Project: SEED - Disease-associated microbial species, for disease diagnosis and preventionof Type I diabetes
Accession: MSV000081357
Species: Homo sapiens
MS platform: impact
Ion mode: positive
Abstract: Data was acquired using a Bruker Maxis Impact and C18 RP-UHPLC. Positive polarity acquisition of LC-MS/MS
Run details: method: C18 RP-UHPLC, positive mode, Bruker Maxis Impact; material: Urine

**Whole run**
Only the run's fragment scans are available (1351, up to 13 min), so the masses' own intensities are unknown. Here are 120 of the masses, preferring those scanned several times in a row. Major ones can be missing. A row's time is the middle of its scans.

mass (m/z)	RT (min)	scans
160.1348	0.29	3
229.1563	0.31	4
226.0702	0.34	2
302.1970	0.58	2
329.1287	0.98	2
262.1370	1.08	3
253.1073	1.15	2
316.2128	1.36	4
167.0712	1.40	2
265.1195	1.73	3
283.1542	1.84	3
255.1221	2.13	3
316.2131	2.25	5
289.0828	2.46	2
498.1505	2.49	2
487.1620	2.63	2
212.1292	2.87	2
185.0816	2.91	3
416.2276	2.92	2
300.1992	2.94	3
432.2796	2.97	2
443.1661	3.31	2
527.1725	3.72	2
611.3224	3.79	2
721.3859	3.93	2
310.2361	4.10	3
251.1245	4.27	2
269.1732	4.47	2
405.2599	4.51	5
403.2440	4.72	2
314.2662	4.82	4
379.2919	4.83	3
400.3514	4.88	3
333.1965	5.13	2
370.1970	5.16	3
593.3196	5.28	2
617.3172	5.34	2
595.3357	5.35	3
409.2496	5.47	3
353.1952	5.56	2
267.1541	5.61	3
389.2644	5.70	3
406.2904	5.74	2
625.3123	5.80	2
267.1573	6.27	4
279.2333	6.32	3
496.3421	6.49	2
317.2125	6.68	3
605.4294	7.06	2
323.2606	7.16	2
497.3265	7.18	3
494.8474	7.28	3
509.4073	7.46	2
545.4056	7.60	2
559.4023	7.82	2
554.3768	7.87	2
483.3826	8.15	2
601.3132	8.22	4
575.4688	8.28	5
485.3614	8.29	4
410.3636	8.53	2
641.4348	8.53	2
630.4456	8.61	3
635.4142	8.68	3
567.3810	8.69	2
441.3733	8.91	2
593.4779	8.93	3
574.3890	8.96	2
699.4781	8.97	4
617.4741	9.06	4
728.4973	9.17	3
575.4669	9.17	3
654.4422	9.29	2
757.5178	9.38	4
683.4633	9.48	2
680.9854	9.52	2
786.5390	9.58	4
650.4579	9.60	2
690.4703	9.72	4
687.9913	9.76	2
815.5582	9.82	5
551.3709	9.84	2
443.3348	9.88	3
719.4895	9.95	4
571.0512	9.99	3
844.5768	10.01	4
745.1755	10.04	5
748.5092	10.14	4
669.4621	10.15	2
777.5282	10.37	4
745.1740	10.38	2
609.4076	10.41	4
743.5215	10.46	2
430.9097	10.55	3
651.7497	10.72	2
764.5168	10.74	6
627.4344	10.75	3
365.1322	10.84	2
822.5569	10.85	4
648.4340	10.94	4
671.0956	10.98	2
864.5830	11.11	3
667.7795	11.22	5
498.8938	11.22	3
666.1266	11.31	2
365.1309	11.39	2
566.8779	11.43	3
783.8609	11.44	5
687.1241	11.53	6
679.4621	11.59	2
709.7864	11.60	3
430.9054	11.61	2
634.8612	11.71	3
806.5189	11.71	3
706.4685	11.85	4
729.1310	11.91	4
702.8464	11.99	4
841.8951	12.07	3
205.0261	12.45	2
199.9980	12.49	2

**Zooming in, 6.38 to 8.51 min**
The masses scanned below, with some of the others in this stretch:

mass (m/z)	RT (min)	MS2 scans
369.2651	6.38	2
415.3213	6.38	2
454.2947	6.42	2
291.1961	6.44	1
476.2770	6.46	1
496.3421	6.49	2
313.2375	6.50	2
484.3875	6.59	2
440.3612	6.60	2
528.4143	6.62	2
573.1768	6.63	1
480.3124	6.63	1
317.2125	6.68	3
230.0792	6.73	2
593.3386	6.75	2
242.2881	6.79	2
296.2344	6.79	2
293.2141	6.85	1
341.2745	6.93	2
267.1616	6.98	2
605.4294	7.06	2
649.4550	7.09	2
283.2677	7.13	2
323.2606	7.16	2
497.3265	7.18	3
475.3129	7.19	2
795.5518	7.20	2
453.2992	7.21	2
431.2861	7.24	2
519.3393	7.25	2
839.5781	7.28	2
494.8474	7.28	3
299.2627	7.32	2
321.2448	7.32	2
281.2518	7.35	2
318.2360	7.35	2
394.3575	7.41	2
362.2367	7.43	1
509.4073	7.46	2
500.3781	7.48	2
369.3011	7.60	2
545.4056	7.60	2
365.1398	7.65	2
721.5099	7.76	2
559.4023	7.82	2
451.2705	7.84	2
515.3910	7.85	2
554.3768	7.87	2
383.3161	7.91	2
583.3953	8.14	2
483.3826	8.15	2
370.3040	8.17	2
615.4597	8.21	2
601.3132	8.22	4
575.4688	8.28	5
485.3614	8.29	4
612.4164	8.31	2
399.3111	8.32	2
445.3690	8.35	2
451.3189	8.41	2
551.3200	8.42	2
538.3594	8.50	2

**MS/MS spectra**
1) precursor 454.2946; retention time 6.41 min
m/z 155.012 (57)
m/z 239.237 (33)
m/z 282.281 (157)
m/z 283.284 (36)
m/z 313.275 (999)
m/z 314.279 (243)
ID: Probably LPE 16:0, C21H44NO7P, as [M+H]+. (p = 0.84).
Annotated peaks:
  m/z 313.275 C19H37O3+
  m/z 282.281 C18H36NO+

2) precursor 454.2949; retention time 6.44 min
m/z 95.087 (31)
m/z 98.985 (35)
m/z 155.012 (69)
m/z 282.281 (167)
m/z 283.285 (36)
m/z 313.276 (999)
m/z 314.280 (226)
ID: Probably LPE 16:0, C21H44NO7P, as [M+H]+. (p = 0.84).
Annotated peaks:
  m/z 313.276 C19H37O3+
  m/z 282.281 C18H36NO+

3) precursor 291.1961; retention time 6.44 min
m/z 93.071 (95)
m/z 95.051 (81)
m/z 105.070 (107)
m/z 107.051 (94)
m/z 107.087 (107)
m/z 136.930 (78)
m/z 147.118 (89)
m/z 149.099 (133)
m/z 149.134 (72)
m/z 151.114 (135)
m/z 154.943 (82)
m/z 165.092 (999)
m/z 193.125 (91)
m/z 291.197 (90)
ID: Ion formula probably C18H27O3+. (p = 0.84).
Annotated peaks:
  m/z 291.197 C18H27O3+ (precursor)
  m/z 165.092 C10H13O2+
  m/z 149.134 C11H17+
  m/z 147.118 C11H15+
  m/z 107.087 C8H11+
  m/z 105.070 C8H9+
  m/z 95.051 C6H7O+
  m/z 93.071 C7H9+

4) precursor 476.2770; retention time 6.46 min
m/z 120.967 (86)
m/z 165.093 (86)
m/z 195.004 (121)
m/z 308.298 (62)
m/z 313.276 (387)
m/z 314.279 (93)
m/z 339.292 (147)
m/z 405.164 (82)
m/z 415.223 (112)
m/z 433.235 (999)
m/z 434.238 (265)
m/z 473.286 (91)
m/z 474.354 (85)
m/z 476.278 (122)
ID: Elutes with scan 1, and the two masses fit one molecule, C21H44NO7P, as [M+H]+ there and [M+Na]+ here. Probably LPE 16:0, C21H44NO7P, as [M+Na]+. (p = 0.73).
Annotated peaks:
  m/z 476.278 C21H44NNaO7P+ (precursor)
  m/z 433.235 C19H39NaO7P+ loss of C2H5N
  m/z 415.223 C19H37NaO6P+ loss of C2H7NO
  m/z 313.276 C19H37O3+
  m/z 308.298 C20H38NO+
  m/z 120.967 C2H2O4P+

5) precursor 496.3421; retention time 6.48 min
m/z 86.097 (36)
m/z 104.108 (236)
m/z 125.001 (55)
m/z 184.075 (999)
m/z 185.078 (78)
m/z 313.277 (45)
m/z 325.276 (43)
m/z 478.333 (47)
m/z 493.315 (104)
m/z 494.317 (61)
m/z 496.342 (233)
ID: The ion is C24H51NO7P+. (p = 0.99). Class: Glycerophospholipids.
Annotated peaks:
  m/z 496.342 C24H51NO7P+ (precursor)
  m/z 478.333 C24H49NO6P+ loss of H2O
  m/z 325.276 C20H37O3+
  m/z 125.001 C2H6O4P+
  m/z 104.108 C5H14NO+

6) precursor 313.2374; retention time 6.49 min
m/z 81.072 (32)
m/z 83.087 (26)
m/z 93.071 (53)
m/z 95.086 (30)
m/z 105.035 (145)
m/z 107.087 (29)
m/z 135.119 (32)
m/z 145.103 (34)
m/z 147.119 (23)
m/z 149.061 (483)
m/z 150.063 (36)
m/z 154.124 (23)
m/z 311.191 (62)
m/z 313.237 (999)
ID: Ion formula probably C18H33O4+. This scan alone may not settle the call. (p = 0.82).
Annotated peaks:
  m/z 313.237 C18H33O4+ (precursor)
  m/z 149.061 C9H9O2+
  m/z 147.119 C11H15+
  m/z 145.103 C11H13+
  m/z 107.087 C8H11+
  m/z 105.035 C7H5O+
  m/z 95.086 C7H11+
  m/z 93.071 C7H9+
  m/z 83.087 C6H11+

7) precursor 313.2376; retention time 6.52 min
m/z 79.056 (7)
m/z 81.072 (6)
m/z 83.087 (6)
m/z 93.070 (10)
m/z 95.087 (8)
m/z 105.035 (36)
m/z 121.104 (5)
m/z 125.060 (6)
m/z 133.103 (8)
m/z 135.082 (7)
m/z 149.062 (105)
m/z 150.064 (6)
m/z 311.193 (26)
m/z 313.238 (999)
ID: Ion formula probably C18H33O4+. This scan alone may not settle the call.

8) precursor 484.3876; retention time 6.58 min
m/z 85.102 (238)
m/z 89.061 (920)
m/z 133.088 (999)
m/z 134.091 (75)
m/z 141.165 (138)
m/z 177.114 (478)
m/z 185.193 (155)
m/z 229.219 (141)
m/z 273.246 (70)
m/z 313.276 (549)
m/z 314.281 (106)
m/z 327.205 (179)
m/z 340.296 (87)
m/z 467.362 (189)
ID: The ion is C24H54NO8+. (p = 1.00). Class: Organooxygen compounds.
Annotated peaks:
  m/z 467.362 C24H51O8+ loss of NH3
  m/z 327.205 C14H31O8+
  m/z 141.165 C10H21+
  m/z 89.061 C4H9O2+
  m/z 85.102 C6H13+

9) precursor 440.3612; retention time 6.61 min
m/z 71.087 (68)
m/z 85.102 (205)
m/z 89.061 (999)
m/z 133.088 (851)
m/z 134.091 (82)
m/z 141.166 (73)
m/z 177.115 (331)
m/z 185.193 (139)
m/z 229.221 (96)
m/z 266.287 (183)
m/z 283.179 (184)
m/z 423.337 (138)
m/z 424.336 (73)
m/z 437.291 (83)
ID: The ion is C22H50NO7+. (p = 1.00). Class: Organooxygen compounds.
Annotated peaks:
  m/z 133.088 C6H13O3+
  m/z 89.061 C4H9O2+
  m/z 85.102 C6H13+
  m/z 71.087 C5H11+

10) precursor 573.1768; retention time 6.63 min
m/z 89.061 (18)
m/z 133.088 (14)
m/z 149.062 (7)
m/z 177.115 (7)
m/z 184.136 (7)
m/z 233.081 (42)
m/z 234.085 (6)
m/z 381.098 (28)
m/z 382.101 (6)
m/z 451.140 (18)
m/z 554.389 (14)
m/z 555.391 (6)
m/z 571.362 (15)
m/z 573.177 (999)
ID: Likely formula C30H30O10 ([M+Na]+, ion C30H30NaO10+). This ion alone may not settle the call. (p = 0.72).
Annotated peaks:
  m/z 573.177 C30H30NaO10+ (precursor)
  m/z 133.088 C6H13O3+
  m/z 89.061 C4H9O2+

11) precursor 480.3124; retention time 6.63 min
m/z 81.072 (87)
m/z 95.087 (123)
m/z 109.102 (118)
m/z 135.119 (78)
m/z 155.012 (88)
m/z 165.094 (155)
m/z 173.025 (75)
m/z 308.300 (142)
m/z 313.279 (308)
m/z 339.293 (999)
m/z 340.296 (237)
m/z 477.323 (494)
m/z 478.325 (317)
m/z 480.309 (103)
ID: Tentatively the lipid LPE 18:1 (C23H46NO7P, [M+H]+). (p = 0.58).
Annotated peaks:
  m/z 480.309 C23H47NO7P+ (precursor)
  m/z 339.293 C21H39O3+
  m/z 109.102 C8H13+
  m/z 95.087 C7H11+

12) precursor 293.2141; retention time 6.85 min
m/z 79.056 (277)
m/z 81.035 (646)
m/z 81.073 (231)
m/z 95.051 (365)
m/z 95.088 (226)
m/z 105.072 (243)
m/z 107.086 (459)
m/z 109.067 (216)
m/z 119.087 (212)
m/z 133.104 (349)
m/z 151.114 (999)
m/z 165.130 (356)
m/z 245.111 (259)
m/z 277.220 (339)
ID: Ion formula probably C18H29O3+. Much of the strong signal is not assigned to this ion.

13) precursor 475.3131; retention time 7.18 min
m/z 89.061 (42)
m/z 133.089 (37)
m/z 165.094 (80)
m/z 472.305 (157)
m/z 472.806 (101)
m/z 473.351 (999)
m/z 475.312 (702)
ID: Ion formula probably C27H43N2O5+. The call may need more than this one scan. Much of the strong signal is not assigned to this ion.

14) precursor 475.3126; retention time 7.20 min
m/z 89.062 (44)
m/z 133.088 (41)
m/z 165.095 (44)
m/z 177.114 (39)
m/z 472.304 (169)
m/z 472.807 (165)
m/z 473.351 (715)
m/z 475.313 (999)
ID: Ion formula probably C27H43N2O5+. The call may need more than this one scan.

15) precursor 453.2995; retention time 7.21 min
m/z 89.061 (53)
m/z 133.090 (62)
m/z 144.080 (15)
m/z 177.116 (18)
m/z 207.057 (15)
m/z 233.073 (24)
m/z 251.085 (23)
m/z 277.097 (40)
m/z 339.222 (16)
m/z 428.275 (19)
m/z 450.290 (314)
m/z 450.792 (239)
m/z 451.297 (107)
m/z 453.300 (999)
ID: Ion formula probably C27H42NaO4+. This ion alone may not settle the call.

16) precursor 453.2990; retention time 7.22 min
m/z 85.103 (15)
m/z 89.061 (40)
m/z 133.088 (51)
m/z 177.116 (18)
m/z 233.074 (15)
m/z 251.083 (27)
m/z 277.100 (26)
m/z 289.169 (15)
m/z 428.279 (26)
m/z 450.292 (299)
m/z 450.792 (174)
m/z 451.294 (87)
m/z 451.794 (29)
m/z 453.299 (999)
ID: Ion formula probably C27H42NaO4+. This ion alone may not settle the call.

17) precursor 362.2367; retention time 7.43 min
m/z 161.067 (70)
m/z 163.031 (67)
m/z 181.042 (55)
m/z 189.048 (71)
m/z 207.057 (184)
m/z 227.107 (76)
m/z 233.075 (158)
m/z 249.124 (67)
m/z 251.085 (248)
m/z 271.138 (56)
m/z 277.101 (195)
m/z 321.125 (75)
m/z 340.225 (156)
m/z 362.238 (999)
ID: Probably not a sample metabolite as such: calcium adduct ion, CaC17H39N2OCl+. (p = 0.65)

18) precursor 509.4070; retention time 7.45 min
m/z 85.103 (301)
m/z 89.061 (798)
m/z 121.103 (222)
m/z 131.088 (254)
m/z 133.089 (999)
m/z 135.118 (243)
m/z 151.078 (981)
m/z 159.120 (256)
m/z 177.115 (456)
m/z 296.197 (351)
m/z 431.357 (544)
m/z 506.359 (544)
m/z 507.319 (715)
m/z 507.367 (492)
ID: Ion formula probably C27H57O8+. This scan alone may not settle the call. Much of the strong signal is not assigned to this ion.

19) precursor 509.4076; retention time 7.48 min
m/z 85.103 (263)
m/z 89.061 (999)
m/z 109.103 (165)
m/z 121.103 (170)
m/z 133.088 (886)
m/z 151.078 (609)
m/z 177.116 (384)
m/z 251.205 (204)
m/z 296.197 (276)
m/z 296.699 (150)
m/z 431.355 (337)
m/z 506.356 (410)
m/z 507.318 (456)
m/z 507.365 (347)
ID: Ion formula probably C27H57O8+. This scan alone may not settle the call. Much of the strong signal is not assigned to this ion.

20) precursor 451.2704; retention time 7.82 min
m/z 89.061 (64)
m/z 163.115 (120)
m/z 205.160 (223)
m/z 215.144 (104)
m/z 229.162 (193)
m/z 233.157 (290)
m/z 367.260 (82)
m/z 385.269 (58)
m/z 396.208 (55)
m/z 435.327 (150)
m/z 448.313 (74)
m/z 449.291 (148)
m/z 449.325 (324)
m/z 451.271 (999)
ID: Ion formula probably C25H39O7+.

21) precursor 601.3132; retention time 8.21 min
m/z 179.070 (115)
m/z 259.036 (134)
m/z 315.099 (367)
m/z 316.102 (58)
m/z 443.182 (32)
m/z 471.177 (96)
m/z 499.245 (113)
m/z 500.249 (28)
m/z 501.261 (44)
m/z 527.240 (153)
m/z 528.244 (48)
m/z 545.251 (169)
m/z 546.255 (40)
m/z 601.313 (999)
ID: Likely formula C28H51O10P ([M+Na]+, ion C28H51NaO10P+). This scan alone may not settle the call. (p = 0.71).
Annotated peaks:
  m/z 601.313 C28H51NaO10P+ (precursor)
  m/z 545.251 C24H43NaO10P+ loss of C4H8
  m/z 527.240 C24H41NaO9P+ loss of C4H10O
  m/z 471.177 C20H33NaO9P+
  m/z 443.182 C19H33NaO8P+

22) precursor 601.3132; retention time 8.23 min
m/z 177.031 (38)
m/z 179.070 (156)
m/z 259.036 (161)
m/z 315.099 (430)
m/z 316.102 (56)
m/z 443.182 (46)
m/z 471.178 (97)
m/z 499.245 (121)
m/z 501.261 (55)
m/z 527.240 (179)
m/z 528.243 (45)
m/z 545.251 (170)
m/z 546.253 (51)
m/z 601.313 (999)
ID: Ion formula probably C28H51NaO10P+. This scan alone may not settle the call. (p = 0.78).
Annotated peaks:
  m/z 601.313 C28H51NaO10P+ (precursor)
  m/z 545.251 C24H43NaO10P+ loss of C4H8
  m/z 527.240 C24H41NaO9P+ loss of C4H10O
  m/z 471.178 C20H33NaO9P+
  m/z 443.182 C19H33NaO8P+

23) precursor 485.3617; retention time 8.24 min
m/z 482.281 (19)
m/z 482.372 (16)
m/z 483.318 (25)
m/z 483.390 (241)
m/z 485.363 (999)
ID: Ion formula probably C29H50NaO4+. This ion alone may not settle the call.

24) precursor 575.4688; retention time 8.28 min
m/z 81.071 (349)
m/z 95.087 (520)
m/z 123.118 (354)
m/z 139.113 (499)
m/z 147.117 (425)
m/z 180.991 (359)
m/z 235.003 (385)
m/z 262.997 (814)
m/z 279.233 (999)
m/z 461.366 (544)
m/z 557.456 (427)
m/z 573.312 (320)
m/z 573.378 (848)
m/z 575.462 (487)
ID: Ion formula probably C36H63O5+. This scan alone may not settle the call. (p = 0.70).
Annotated peaks:
  m/z 575.462 C36H63O5+ (precursor)
  m/z 557.456 C36H61O4+ loss of H2O
  m/z 461.366 C29H49O4+
  m/z 279.233 C18H31O2+
  m/z 147.117 C11H15+
  m/z 139.113 C9H15O+
  m/z 123.118 C9H15+
  m/z 95.087 C7H11+
  m/z 81.071 C6H9+

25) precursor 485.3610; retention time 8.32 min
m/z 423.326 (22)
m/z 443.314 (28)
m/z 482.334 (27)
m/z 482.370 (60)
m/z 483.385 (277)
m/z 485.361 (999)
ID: Ion formula probably C29H50NaO4+. This ion alone may not settle the call.

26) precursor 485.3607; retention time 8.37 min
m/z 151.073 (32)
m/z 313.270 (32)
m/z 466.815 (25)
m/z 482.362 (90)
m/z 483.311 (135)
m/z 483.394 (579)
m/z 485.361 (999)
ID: Ion formula probably C29H50NaO4+. This ion alone may not settle the call.

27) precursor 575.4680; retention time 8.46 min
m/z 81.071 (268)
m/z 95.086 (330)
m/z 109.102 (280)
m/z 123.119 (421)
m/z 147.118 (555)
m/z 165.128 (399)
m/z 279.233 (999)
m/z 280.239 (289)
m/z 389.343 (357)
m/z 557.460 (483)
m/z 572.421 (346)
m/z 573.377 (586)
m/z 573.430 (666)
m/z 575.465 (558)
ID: Ion formula probably C36H63O5+. (p = 0.75).
Annotated peaks:
  m/z 575.465 C36H63O5+ (precursor)
  m/z 557.460 C36H61O4+ loss of H2O
  m/z 389.343 C26H45O2+
  m/z 279.233 C18H31O2+
  m/z 165.128 C11H17O+
  m/z 147.118 C11H15+
  m/z 123.119 C9H15+
  m/z 109.102 C8H13+
  m/z 95.086 C7H11+
  m/z 81.071 C6H9+

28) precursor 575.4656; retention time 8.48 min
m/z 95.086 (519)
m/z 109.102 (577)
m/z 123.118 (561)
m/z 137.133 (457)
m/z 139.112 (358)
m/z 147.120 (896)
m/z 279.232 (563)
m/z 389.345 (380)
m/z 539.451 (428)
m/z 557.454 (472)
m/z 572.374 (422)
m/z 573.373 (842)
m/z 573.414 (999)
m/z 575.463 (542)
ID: Ion formula probably C36H63O5+. This scan alone may not settle the call. (p = 0.74).
Annotated peaks:
  m/z 575.463 C36H63O5+ (precursor)
  m/z 557.454 C36H61O4+ loss of H2O
  m/z 539.451 C36H59O3+ loss of 2 H2O
  m/z 389.345 C26H45O2+
  m/z 279.232 C18H31O2+
  m/z 139.112 C9H15O+
  m/z 137.133 C10H17+
  m/z 123.118 C9H15+
  m/z 109.102 C8H13+
  m/z 95.086 C7H11+

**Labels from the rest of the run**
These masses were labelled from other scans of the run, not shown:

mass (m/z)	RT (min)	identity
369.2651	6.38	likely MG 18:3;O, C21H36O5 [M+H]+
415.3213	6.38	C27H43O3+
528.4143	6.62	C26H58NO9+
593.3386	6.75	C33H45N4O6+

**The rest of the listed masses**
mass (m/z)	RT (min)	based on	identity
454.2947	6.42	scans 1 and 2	likely LPE 16:0, C21H44NO7P [M+H]+
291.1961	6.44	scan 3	tentatively C18H27O3+
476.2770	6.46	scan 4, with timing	probably [M+Na]+ of the molecule that gives 454.2947 (likely LPE 16:0)
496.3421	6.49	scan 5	C24H51NO7P+
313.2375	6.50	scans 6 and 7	tentatively C18H33O4+
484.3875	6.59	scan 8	C24H54NO8+
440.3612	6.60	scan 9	C22H50NO7+
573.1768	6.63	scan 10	probably C30H30O10 [M+Na]+
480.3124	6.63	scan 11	tentatively LPE 18:1, C23H46NO7P [M+H]+
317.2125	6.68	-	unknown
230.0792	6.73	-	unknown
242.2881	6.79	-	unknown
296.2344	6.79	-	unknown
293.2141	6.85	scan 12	tentatively C18H29O3+ (the spectrum may be mixed)
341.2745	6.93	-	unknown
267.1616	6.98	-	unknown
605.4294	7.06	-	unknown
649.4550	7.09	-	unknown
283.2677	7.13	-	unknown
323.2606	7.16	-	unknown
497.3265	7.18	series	likely a PEG-type polymer or detergent, in a series 44.026 Da apart in neutral mass
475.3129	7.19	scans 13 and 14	tentatively C27H43N2O5+ (the spectrum may be mixed)
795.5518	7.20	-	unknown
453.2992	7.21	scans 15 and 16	tentatively C27H42NaO4+, in a PEG-type series, so probably a contaminant
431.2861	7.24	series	likely a PEG-type polymer or detergent, in a series 44.026 Da apart in neutral mass
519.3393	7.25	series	likely a PEG-type polymer or detergent, in a series 44.026 Da apart in neutral mass
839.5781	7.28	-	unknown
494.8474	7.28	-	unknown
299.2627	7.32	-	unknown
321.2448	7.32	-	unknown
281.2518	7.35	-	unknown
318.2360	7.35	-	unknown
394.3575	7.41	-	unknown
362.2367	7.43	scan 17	probably a calcium adduct ion
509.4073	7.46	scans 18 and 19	tentatively C27H57O8+ (the spectrum may be mixed)
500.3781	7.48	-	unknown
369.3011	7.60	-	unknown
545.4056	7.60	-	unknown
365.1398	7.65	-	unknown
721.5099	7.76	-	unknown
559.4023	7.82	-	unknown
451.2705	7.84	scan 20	tentatively C25H39O7+
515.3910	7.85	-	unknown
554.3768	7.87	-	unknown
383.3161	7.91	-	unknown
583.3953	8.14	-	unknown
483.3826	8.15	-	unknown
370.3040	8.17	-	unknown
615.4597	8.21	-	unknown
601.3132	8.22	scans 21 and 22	probably C28H51O10P [M+Na]+
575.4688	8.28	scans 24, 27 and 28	tentatively C36H63O5+
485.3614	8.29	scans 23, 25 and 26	tentatively C29H50NaO4+
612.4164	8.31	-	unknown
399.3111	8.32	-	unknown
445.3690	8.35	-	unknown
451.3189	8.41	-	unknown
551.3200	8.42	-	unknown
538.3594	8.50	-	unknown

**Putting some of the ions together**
- At 6.42 min, 2 masses probably come from one molecule, likely LPE 16:0 (C21H44NO7P): 454.2947 [M+H]+ and 476.2770 [M+Na]+.